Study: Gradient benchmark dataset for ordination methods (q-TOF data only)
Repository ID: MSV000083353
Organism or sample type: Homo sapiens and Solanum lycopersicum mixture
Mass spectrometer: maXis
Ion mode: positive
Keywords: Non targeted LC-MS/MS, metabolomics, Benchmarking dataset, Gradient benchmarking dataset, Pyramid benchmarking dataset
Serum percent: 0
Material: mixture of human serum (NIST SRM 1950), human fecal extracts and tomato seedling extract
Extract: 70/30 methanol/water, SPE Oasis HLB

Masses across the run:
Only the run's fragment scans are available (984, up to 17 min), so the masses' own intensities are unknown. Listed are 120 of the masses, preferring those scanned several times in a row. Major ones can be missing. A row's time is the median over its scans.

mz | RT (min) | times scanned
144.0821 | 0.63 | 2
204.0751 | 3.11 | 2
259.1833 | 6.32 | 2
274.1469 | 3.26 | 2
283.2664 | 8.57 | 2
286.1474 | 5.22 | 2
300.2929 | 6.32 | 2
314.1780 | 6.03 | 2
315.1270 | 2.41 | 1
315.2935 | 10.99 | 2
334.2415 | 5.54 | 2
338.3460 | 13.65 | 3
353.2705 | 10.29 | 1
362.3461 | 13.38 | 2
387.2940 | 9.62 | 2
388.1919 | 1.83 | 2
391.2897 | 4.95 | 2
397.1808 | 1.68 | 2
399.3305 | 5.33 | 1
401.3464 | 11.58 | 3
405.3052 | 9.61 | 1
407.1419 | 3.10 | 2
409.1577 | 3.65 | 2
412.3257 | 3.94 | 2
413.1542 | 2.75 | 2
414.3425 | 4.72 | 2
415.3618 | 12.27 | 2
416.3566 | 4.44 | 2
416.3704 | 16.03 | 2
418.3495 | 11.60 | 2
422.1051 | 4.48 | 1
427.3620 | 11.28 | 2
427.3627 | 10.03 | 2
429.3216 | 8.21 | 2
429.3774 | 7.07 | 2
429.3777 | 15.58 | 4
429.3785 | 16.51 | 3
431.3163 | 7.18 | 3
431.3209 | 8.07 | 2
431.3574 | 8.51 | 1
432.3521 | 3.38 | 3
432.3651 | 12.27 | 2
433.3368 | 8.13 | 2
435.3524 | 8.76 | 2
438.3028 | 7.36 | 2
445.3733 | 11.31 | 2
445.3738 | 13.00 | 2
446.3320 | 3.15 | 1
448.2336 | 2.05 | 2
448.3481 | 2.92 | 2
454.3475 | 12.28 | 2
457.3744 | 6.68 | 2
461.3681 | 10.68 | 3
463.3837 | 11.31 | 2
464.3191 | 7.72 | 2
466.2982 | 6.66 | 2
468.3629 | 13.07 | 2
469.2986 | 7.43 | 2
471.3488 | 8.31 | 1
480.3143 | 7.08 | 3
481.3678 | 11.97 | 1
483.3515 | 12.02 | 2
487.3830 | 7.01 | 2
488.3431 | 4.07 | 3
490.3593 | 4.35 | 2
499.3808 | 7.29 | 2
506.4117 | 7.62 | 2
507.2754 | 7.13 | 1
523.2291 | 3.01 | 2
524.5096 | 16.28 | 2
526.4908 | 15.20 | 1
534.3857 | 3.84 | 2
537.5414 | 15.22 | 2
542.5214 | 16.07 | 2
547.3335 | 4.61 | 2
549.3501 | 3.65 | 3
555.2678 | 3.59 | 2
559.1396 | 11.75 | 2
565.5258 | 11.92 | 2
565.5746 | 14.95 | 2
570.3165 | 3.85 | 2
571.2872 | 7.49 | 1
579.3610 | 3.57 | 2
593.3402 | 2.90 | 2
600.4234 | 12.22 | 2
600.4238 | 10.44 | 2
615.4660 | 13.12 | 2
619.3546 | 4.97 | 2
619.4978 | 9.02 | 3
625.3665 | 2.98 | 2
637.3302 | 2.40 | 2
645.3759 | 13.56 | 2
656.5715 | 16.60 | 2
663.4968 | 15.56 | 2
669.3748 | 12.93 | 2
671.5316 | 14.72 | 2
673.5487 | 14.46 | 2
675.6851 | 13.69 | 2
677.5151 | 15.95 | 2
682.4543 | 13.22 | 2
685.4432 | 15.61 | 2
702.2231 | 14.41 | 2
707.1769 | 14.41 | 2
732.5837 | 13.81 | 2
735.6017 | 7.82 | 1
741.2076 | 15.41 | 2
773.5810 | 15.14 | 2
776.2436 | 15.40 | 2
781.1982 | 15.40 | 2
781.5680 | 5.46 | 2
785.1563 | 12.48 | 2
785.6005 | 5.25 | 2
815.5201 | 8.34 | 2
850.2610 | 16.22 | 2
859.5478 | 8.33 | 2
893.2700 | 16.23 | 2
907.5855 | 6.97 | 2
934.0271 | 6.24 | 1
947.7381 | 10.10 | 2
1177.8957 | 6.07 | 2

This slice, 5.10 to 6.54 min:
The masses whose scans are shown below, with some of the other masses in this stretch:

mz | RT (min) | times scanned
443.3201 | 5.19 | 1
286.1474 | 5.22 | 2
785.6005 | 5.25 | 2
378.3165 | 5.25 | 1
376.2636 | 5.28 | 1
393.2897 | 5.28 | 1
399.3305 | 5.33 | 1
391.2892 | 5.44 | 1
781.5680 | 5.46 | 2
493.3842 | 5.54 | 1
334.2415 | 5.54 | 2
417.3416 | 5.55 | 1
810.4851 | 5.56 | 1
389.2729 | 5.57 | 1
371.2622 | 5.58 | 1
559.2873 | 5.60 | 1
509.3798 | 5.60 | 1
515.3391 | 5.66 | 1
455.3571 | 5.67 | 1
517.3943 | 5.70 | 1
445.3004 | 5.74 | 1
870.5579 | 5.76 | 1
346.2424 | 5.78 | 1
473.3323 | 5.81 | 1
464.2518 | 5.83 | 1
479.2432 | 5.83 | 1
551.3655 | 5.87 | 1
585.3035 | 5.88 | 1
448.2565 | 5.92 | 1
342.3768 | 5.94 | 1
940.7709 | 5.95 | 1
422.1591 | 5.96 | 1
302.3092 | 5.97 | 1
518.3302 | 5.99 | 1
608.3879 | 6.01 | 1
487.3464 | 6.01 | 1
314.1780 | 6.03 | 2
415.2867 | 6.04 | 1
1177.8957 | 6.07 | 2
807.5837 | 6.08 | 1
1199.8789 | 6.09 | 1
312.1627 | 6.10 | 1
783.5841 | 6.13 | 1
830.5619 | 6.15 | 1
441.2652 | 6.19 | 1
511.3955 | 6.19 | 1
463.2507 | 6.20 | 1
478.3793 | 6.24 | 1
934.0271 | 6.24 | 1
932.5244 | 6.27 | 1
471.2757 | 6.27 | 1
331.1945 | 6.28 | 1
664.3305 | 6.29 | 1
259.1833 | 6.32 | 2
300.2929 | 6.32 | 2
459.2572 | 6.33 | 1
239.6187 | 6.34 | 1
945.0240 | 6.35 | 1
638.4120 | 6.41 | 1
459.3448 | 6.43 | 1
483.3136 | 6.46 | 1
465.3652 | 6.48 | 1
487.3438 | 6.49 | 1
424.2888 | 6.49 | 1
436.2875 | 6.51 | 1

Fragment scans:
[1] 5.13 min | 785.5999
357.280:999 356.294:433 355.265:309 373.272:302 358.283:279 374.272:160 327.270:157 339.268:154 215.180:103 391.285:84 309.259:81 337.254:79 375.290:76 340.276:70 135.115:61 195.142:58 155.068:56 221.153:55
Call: Tentative composition C48H81O8+. This scan alone may not settle the call. Estimated probability 0.86.

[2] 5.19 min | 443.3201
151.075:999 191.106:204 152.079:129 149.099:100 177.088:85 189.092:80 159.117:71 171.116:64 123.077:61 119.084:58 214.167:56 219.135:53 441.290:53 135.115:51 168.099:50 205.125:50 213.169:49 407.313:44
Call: Tentative composition C28H43O4+. This scan alone may not settle the call. Estimated probability 0.75.
Chance of each structure for C28H42O4 [M+H]+: CC(=CCCC(C)=CCCC1(C)CCc2cc(O)c(C)c(C)c2O1)CCC=C(CO)CO 0.10; atomaric acid, COc1cc(C)c(O)c(CC2(C)C(C)CCC3(C)C(CCC(=O)O)C(=C(C)C)CCC23)c1 0.04; other 0.86

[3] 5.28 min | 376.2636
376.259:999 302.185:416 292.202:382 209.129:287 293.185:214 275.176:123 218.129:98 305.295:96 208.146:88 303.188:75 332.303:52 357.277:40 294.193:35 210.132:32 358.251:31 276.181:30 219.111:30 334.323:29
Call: Tentatively CC(C)(C)C(=O)Nc1cc(NC(=O)C(C)(C)C)cc(NC(=O)C(C)(C)C)c1 or a related isomer (C21H33N3O3, [M+H]+). Estimated probability 0.52. Likely class: Benzene and substituted derivatives.
Chance of each structure for C21H33N3O3 [M+H]+: CC(C)(C)C(=O)Nc1cc(NC(=O)C(C)(C)C)cc(NC(=O)C(C)(C)C)c1 0.40; other 0.60

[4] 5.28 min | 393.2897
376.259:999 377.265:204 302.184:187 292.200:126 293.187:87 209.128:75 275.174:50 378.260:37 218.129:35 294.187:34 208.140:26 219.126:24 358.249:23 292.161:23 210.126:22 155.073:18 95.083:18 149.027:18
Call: Elutes with scan 3, and the two masses fit one molecule, C21H33N3O3, as [M+H]+ there and [M+NH4]+ here. Assigned ions: 376.259 C21H34N3O3+, 293.187 C16H25N2O3+, 292.200 C16H26N3O2+, 275.174 C16H23N2O2+, 209.128 C11H17N2O2+. Tentatively CC(C)(C)C(=O)Nc1cc(NC(=O)C(C)(C)C)cc(NC(=O)C(C)(C)C)c1 or a related isomer (C21H33N3O3, [M+NH4]+). Estimated probability 0.52. Likely class: Benzene and substituted derivatives.
Chance of each structure for C21H33N3O3 [M+NH4]+: CC(C)(C)C(=O)Nc1cc(NC(=O)C(C)(C)C)cc(NC(=O)C(C)(C)C)c1 0.39; N-[3,5-bis(2-methylbutanoylamino)phenyl]-2-methylbutanamide, CCC(C)C(=O)Nc1cc(NC(=O)C(C)CC)cc(NC(=O)C(C)CC)c1 0.05; other 0.56

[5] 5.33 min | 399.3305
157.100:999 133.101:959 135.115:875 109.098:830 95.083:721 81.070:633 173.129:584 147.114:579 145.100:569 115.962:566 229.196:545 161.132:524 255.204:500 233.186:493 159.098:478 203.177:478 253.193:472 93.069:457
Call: Tentative composition C27H43O2+. Estimated probability 0.66.
Chance of each structure for C27H44O3 [M+H-H2O]+: Secalciferol, C=C1CCC(O)CC1=CC=C1CCCC2(C)C1CCC2C(C)CCC(O)C(C)(C)O 0.22; Calcitriol, C=C1C(=CC=C2CCCC3(C)C2CCC3C(C)CCCC(C)(C)O)CC(O)CC1O 0.07; Tacalcitol, C=C1C(=CC=C2CCCC3(C)C2CCC3C(C)CCC(O)C(C)C)CC(O)CC1O 0.04; other 0.67

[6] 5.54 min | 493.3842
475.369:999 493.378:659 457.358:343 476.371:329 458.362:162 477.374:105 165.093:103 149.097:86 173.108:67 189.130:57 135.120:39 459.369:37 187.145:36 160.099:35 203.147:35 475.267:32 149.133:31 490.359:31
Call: Tentative composition C32H49N2O2+. This scan alone may not settle the call. Estimated probability 0.72.

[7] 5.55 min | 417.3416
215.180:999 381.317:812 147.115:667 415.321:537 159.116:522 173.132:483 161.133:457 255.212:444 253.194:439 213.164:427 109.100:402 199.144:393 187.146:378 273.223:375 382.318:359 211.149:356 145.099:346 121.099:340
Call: Fragment formulas: 381.317 C27H41O+, 215.180 C16H23+, 173.132 C13H17+, 159.116 C12H15+. [M+H-2H2O]+ of C27H48O5; probably 5beta-cholestane-3alpha,7alpha,12alpha,24,26-pentol, CC(CO)C(O)CCC(C)C1CCC2C3C(O)CC4CC(O)CCC4(C)C3CC(O)C12C or a near isomer. Estimated probability 0.72. Likely class: Steroids and steroid derivatives.

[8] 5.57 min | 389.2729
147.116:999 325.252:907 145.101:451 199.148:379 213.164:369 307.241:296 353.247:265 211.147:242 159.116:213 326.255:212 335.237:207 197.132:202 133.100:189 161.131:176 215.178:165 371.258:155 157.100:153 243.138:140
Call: Tentatively 3,12-Diketocholanic acid, CC(CCC(=O)O)C1CCC2C3CCC4CC(=O)CCC4(C)C3CC(=O)C12C or a related isomer (C24H36O4, [M+H]+). Estimated probability 0.52. Likely class: Steroids and steroid derivatives.
Chance of each structure for C24H36O4 [M+H]+: 3,12-Diketocholanic acid, CC(CCC(=O)O)C1CCC2C3CCC4CC(=O)CCC4(C)C3CC(=O)C12C 0.41; 7,12-Dioxo-5beta-cholan-24-oic acid, CC(CCC(=O)O)C1CCC2C3C(=O)CC4CCCCC4(C)C3CC(=O)C12C 0.03; other 0.56

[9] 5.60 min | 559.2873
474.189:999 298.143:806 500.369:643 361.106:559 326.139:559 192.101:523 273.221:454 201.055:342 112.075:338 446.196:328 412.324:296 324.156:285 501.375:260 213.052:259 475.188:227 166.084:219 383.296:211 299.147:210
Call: Assigned ions: 474.189 C28H28NO6+, 361.106 C22H17O5+, 326.139 C19H20NO4+, 298.143 C18H20NO3+, 273.221 C19H29O+, 192.101 C11H14NO2+. Tentative composition C33H39N2O6+. Estimated probability 0.67.
Chance of each structure for C33H38N2O6 [M+H]+: O=C(C1C=CC(c2ccc3c(c2)OCO3)C(C(=O)N2CCCCC2)C1Cc1ccc2c(c1)OCO2)N1CCCCC1 (in silico) 0.07; O=C(C1C=CC(c2ccc3c(c2)OCO3)C(Cc2ccc3c(c2)OCO3)C1C(=O)N1CCCCC1)N1CCCCC1 (in silico) 0.03; other 0.90

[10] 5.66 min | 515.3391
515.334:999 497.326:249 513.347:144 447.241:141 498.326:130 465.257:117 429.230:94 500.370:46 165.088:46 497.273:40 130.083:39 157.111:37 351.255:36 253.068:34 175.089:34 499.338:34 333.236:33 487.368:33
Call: Tentative composition C29H48NaO6+. This scan alone may not settle the call.

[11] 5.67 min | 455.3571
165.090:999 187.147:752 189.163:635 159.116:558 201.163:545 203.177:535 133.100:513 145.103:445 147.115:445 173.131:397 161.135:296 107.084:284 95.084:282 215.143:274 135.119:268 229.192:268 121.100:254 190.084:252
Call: Tentative composition C30H47O3+. Estimated probability 0.54.

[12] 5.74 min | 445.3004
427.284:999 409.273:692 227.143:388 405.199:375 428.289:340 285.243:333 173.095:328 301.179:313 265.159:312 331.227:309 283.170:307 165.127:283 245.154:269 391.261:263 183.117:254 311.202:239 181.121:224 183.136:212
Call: Peaks explained: 427.284 C27H39O4+, 409.273 C27H37O3+, 301.179 C19H25O3+, 285.243 C17H33O3+, 227.143 C16H19O+, 173.095 C12H13O+. Ion C27H41O5+, likely [M+H]+ of C27H40O5; structure open. Estimated probability 0.89.
Chance of each structure for C27H40O5 [M+H]+: CC1CCC2(OC1)OC1CC3C4=C(CC(=O)C3(C)C1C2C)C1(C)CC(O)C(O)CC1CC4 0.11; other 0.89

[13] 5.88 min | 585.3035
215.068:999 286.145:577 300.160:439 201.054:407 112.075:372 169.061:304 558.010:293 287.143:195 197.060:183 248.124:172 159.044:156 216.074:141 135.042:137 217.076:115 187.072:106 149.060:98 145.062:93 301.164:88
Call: Ion C35H41N2O6+, likely [M+H]+ of C35H40N2O6; structure open. Estimated probability 0.84.

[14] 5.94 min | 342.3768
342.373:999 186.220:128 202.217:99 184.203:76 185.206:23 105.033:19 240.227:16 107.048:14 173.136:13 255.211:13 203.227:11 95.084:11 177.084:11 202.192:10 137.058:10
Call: Peaks explained: 202.217 C12H28NO+, 186.220 C12H28N+, 95.084 C7H11+. Ion C22H48NO+, likely [M]+ of C22H48NO; structure open. Estimated probability 0.88.
Chance of each structure for C22H48NO [M]+: CCCCCCCCCC[N+](C)(C)CCCCCCCCCCO (in silico) 0.21; other 0.79

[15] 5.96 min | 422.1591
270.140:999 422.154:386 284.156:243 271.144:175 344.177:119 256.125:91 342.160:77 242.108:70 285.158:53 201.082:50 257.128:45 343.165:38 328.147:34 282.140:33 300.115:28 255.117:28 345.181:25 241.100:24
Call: Assigned product ions: 344.177 C19H23FN3O2+, 242.108 C14H13FN3+. Tentatively CC(C)c1nc(N(C)S(C)(=O)=O)nc(-c2ccc(F)cc2)c1C=CC1OCCO1 or a related isomer (C20H24FN3O4S, [M+H]+). Estimated probability 0.52.

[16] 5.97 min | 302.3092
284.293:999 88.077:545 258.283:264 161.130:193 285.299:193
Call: Tentative composition C18H40NO2+. Estimated probability 0.79.
Chance of each structure: stearic acid, CCCCCCCCCCCCCCCCCC(=O)O as [M+NH4]+ 0.25; 2,2'-(Tetradecylimino)diethanol, CCCCCCCCCCCCCCN(CCO)CCO as [M+H]+ 0.03; other 0.72

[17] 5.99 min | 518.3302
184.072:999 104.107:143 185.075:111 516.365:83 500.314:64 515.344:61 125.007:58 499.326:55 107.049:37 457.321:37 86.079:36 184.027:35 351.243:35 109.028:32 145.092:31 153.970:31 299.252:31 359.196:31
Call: Tentatively the lipid LPC 18:3 (C26H48NO7P, [M+H]+). This scan alone may not settle the call. Estimated probability 0.66.

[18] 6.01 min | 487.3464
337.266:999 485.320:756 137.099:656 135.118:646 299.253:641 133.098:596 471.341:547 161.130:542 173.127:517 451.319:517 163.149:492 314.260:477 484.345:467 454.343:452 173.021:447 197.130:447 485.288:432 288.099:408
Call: Tentative composition C30H47O5+. This scan alone may not settle the call.

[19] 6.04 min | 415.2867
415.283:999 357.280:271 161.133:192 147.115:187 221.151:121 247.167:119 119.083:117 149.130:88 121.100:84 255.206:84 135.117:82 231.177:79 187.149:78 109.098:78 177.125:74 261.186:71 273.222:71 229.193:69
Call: Ion C24H40NaO4+, likely [M+Na]+ of C24H40O4; structure open. This scan alone may not settle the call. Estimated probability 0.80.
Chance of each structure for C24H40O4 [M+Na]+: Deoxycholic acid, CC(CCC(=O)O)C1CCC2C3CCC4CC(O)CCC4(C)C3CC(O)C12C 0.06; CC(CCC(=O)O)C1CCC2C3CCC4CC(O)CCC4(C)C3C(O)CC12C 0.04; other 0.90

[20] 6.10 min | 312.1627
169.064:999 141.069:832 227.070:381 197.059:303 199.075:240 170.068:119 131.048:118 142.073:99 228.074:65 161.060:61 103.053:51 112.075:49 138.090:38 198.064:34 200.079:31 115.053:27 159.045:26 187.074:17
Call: Fragment formulas: 169.064 C12H9O+, 161.060 C10H9O2+, 141.069 C11H9+, 131.048 C9H7O+, 112.075 C6H10NO+, 103.053 C8H7+. Tentative composition C16H26NO3S+. Estimated probability 0.63.

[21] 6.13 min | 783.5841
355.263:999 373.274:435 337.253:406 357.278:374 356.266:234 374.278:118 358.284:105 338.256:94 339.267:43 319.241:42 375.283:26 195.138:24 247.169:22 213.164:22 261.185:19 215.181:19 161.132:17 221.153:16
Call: Tentatively CC(CCC(=O)O)C1CCC2C3C(O)CC4CC(OC(=O)CCC(C)C5CCC6C7C(O)CC8CC(O)CCC8(C)C7CC(O)C56C)CCC4(C)C3CCC12C or a related isomer (C48H78O8, [M+H]+). Estimated probability 0.51.
Chance of each structure for C48H78O8 [M+H]+: CC(CCC(=O)O)C1CCC2C3C(O)CC4CC(OC(=O)CCC(C)C5CCC6C7C(O)CC8CC(O)CCC8(C)C7CC(O)C56C)CCC4(C)C3CCC12C 0.33; CC(CCC(=O)OC1CCC2(C)C(C1)CC(O)C1C2CC(O)C2(C)C(C(C)CCC(=O)O)CCC12)C1CCC2C3CCC4CC(O)CCC4(C)C3CC(O)C12C 0.10; CC(CCC(=O)OC1CCC2(C)C(C1)CC(O)C1C2CC(O)C2(C)C(C(C)CCC(=O)O)CCC12)C1CCC2C3C(O)CC4CC(O)CCC4(C)C3CCC12C 0.07; other 0.50

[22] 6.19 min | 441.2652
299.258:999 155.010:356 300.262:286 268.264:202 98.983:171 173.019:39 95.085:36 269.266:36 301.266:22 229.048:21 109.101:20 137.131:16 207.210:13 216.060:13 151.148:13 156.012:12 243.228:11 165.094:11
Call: Tentatively the lipid LPG O-14:1 (C20H41O8P, [M+H]+). This scan alone may not settle the call. Estimated probability 0.55.

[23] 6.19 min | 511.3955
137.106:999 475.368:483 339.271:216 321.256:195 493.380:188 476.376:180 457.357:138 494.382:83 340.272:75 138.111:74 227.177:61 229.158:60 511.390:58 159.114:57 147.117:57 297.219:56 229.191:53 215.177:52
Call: Tentatively CC(CCC(=O)NCCNc1ccccc1)C1CCC2C3CCC4CC(O)CCC4(C)C3CC(O)C12C or a related isomer (C32H50N2O3, [M+H]+). Estimated probability 0.51. Likely class: Steroids and steroid derivatives.

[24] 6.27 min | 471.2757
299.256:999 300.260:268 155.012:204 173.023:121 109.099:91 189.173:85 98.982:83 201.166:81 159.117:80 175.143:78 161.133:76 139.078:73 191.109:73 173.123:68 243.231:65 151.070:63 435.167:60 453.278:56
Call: Probably LPG 15:0, C21H43O9P, as [M+H]+. Estimated probability 0.90.

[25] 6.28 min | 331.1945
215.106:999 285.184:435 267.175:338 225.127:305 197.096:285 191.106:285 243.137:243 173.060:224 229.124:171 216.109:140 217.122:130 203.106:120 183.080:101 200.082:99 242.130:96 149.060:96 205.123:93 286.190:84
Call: Tentatively Carnosol, CC(C)c1cc2c(c(O)c1O)C13CCCC(C)(C)C1CC2OC3=O (C20H26O4, [M+H]+). Estimated probability 0.64.
Chance of each structure for C20H26O4 [M+H]+: Carnosol, CC(C)c1cc2c(c(O)c1O)C13CCCC(C)(C)C1CC2OC3=O 0.64; CC(C)c1cc2c(c(O)c1O)C1C3CCC(C)(C)C1CC2OC3=O 0.05; CC(C)c1cc(O)c2c(c1O)C1CC3C(C)(C)CCCC23C(=O)O1 0.04; CC(C)C1=CC(=O)C2=C(CCC3C(C)(C)CCCC23C(=O)O)C1=O 0.03; other 0.24

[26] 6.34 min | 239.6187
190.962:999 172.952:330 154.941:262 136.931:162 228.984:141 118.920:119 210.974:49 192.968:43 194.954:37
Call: Likely inorganic or metal-containing ion. Estimated probability 0.80.

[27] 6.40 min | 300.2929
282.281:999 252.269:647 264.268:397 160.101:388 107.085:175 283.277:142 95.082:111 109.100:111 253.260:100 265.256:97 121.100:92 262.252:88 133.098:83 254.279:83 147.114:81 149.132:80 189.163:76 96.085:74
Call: Assigned ions: 282.281 C18H36NO+, 252.269 C17H34N+. Tentatively the lipid SPB 18:1;O2 (C18H37NO2, [M+H]+). Estimated probability 0.58.

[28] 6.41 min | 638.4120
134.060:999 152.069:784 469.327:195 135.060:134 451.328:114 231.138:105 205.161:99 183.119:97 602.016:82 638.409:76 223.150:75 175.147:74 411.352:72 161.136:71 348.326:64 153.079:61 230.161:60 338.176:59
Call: Tentatively CNc1ccccc1C(=O)OC1CC2(C)C(O)CC3(C)C(C(=O)CC4C5(C)CCC(O)C(C)(CO)C5CCC43C)C2CC1(C)C=O or a related isomer (C38H55NO7, [M+H]+). Estimated probability 0.52.
Chance of each structure for C38H55NO7 [M+H]+: CNc1ccccc1C(=O)OC1CC2(C)C(O)CC3(C)C(C(=O)CC4C5(C)CCC(O)C(C)(CO)C5CCC43C)C2CC1(C)C=O 0.25; CNc1ccccc1C(=O)OC1CC2(C)C(O)CC3(C)C4(C)CCC5C(C)(CO)C(O)CCC5(C)C4CC4OC43C2CC1(C)C=O 0.18; other 0.57

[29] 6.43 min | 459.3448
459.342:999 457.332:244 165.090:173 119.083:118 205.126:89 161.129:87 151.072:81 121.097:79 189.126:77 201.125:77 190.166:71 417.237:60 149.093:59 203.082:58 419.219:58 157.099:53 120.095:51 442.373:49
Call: Tentative composition C29H47O4+. This scan alone may not settle the call.

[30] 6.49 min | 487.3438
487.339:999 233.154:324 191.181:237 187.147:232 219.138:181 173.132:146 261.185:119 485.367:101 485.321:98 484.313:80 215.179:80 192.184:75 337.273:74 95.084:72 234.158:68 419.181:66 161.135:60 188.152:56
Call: Tentative composition C30H47O5+. Estimated probability 0.76.

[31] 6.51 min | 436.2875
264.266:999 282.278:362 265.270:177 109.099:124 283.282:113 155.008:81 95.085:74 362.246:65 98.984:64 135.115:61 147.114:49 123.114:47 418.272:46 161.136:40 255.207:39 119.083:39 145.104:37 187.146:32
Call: Assigned ions: 282.278 C18H36NO+, 264.266 C18H34N+, 95.085 C7H11+. Tentative composition C21H43NO6P+. Estimated probability 0.67.

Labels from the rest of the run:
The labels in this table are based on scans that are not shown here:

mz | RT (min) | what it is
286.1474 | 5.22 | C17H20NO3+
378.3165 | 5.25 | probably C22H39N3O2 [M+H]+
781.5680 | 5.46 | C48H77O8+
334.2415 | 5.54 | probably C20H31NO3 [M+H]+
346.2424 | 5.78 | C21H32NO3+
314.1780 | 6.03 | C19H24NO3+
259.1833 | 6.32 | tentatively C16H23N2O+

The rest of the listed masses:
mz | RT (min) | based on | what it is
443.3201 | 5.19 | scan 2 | tentatively C28H43O4+
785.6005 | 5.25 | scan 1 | tentatively C48H81O8+
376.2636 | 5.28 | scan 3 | tentatively CC(C)(C)C(=O)Nc1cc(NC(=O)C(C)(C)C)cc(NC(=O)C(C)(C)C)c1 or an isomer, C21H33N3O3 [M+H]+, usually a lab contaminant
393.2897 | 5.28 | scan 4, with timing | probably [M+NH4]+ of the molecule that gives 376.2636 (C21H33N3O3), usually a lab contaminant
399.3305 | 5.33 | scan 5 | tentatively C27H43O2+
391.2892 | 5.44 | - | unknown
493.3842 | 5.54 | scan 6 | tentatively C32H49N2O2+
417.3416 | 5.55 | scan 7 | likely 5beta-cholestane-3alpha,7alpha,12alpha,24,26-pentol or an isomer, C27H48O5 [M+H-2H2O]+
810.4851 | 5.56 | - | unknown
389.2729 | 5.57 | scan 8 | tentatively 3,12-Diketocholanic acid or an isomer, C24H36O4 [M+H]+
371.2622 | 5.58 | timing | probably [M+H-H2O]+ of the molecule that gives 389.2729 (tentatively 3,12-Diketocholanic acid or an isomer)
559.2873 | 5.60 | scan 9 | tentatively C33H39N2O6+
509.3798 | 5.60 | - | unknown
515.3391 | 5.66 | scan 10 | tentatively C29H48NaO6+
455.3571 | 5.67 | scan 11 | tentatively C30H47O3+
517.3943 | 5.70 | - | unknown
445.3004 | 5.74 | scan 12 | probably C27H40O5 [M+H]+
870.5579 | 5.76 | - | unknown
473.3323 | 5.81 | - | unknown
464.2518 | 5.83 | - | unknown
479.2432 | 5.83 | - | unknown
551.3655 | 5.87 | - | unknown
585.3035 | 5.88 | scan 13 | probably C35H40N2O6 [M+H]+
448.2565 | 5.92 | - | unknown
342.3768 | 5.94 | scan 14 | probably C22H48NO [M]+
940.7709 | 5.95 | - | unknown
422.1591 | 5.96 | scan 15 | tentatively CC(C)c1nc(N(C)S(C)(=O)=O)nc(-c2ccc(F)cc2)c1C=CC1OCCO1 or an isomer, C20H24FN3O4S [M+H]+
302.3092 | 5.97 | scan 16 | tentatively C18H40NO2+
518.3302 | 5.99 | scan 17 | tentatively LPC 18:3, C26H48NO7P [M+H]+
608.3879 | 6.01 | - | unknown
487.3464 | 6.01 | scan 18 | tentatively C30H47O5+
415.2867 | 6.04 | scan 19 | probably C24H40O4 [M+Na]+
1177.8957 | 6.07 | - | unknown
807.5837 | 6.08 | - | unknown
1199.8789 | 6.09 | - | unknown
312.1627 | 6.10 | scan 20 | tentatively C16H26NO3S+
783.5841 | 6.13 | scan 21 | tentatively CC(CCC(=O)O)C1CCC2C3C(O)CC4CC(OC(=O)CCC(C)C5CCC6C7C(O)CC8CC(O)CCC8(C)C7CC(O)C56C)CCC4(C)C3CCC12C or an isomer, C48H78O8 [M+H]+
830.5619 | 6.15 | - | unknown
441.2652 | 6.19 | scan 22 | tentatively LPG O-14:1, C20H41O8P [M+H]+
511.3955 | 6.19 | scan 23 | tentatively CC(CCC(=O)NCCNc1ccccc1)C1CCC2C3CCC4CC(O)CCC4(C)C3CC(O)C12C or an isomer, C32H50N2O3 [M+H]+
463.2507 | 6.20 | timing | probably [M+Na]+ of the molecule that gives 441.2652 (tentatively LPG O-14:1)
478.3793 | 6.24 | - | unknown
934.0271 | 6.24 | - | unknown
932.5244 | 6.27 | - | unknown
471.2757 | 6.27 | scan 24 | likely LPG 15:0, C21H43O9P [M+H]+
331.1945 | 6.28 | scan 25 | tentatively Carnosol, C20H26O4 [M+H]+
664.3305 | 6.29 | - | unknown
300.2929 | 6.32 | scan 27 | tentatively SPB 18:1;O2, C18H37NO2 [M+H]+
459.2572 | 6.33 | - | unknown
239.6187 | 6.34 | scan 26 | probably an inorganic or metal-containing ion
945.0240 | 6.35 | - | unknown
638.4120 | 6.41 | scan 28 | tentatively CNc1ccccc1C(=O)OC1CC2(C)C(O)CC3(C)C(C(=O)CC4C5(C)CCC(O)C(C)(CO)C5CCC43C)C2CC1(C)C=O or an isomer, C38H55NO7 [M+H]+
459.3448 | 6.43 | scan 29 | tentatively C29H47O4+
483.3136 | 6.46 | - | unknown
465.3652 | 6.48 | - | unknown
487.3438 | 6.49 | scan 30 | tentatively C30H47O5+
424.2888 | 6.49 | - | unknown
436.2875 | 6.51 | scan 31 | tentatively C21H43NO6P+

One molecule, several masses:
- At 5.28 min, 2 masses probably come from one molecule, tentatively CC(C)(C)C(=O)Nc1cc(NC(=O)C(C)(C)C)cc(NC(=O)C(C)(C)C)c1 or an isomer (C21H33N3O3), usually a lab contaminant: 376.2636 [M+H]+ and 393.2897 [M+NH4]+.
- At 5.57 min, 2 masses probably come from one molecule, tentatively 3,12-Diketocholanic acid or an isomer (C24H36O4): 389.2729 [M+H]+ and 371.2622 [M+H-H2O]+.
- At 6.19 min, 2 masses probably come from one molecule, tentatively LPG O-14:1 (C20H41O8P): 441.2652 [M+H]+ and 463.2507 [M+Na]+.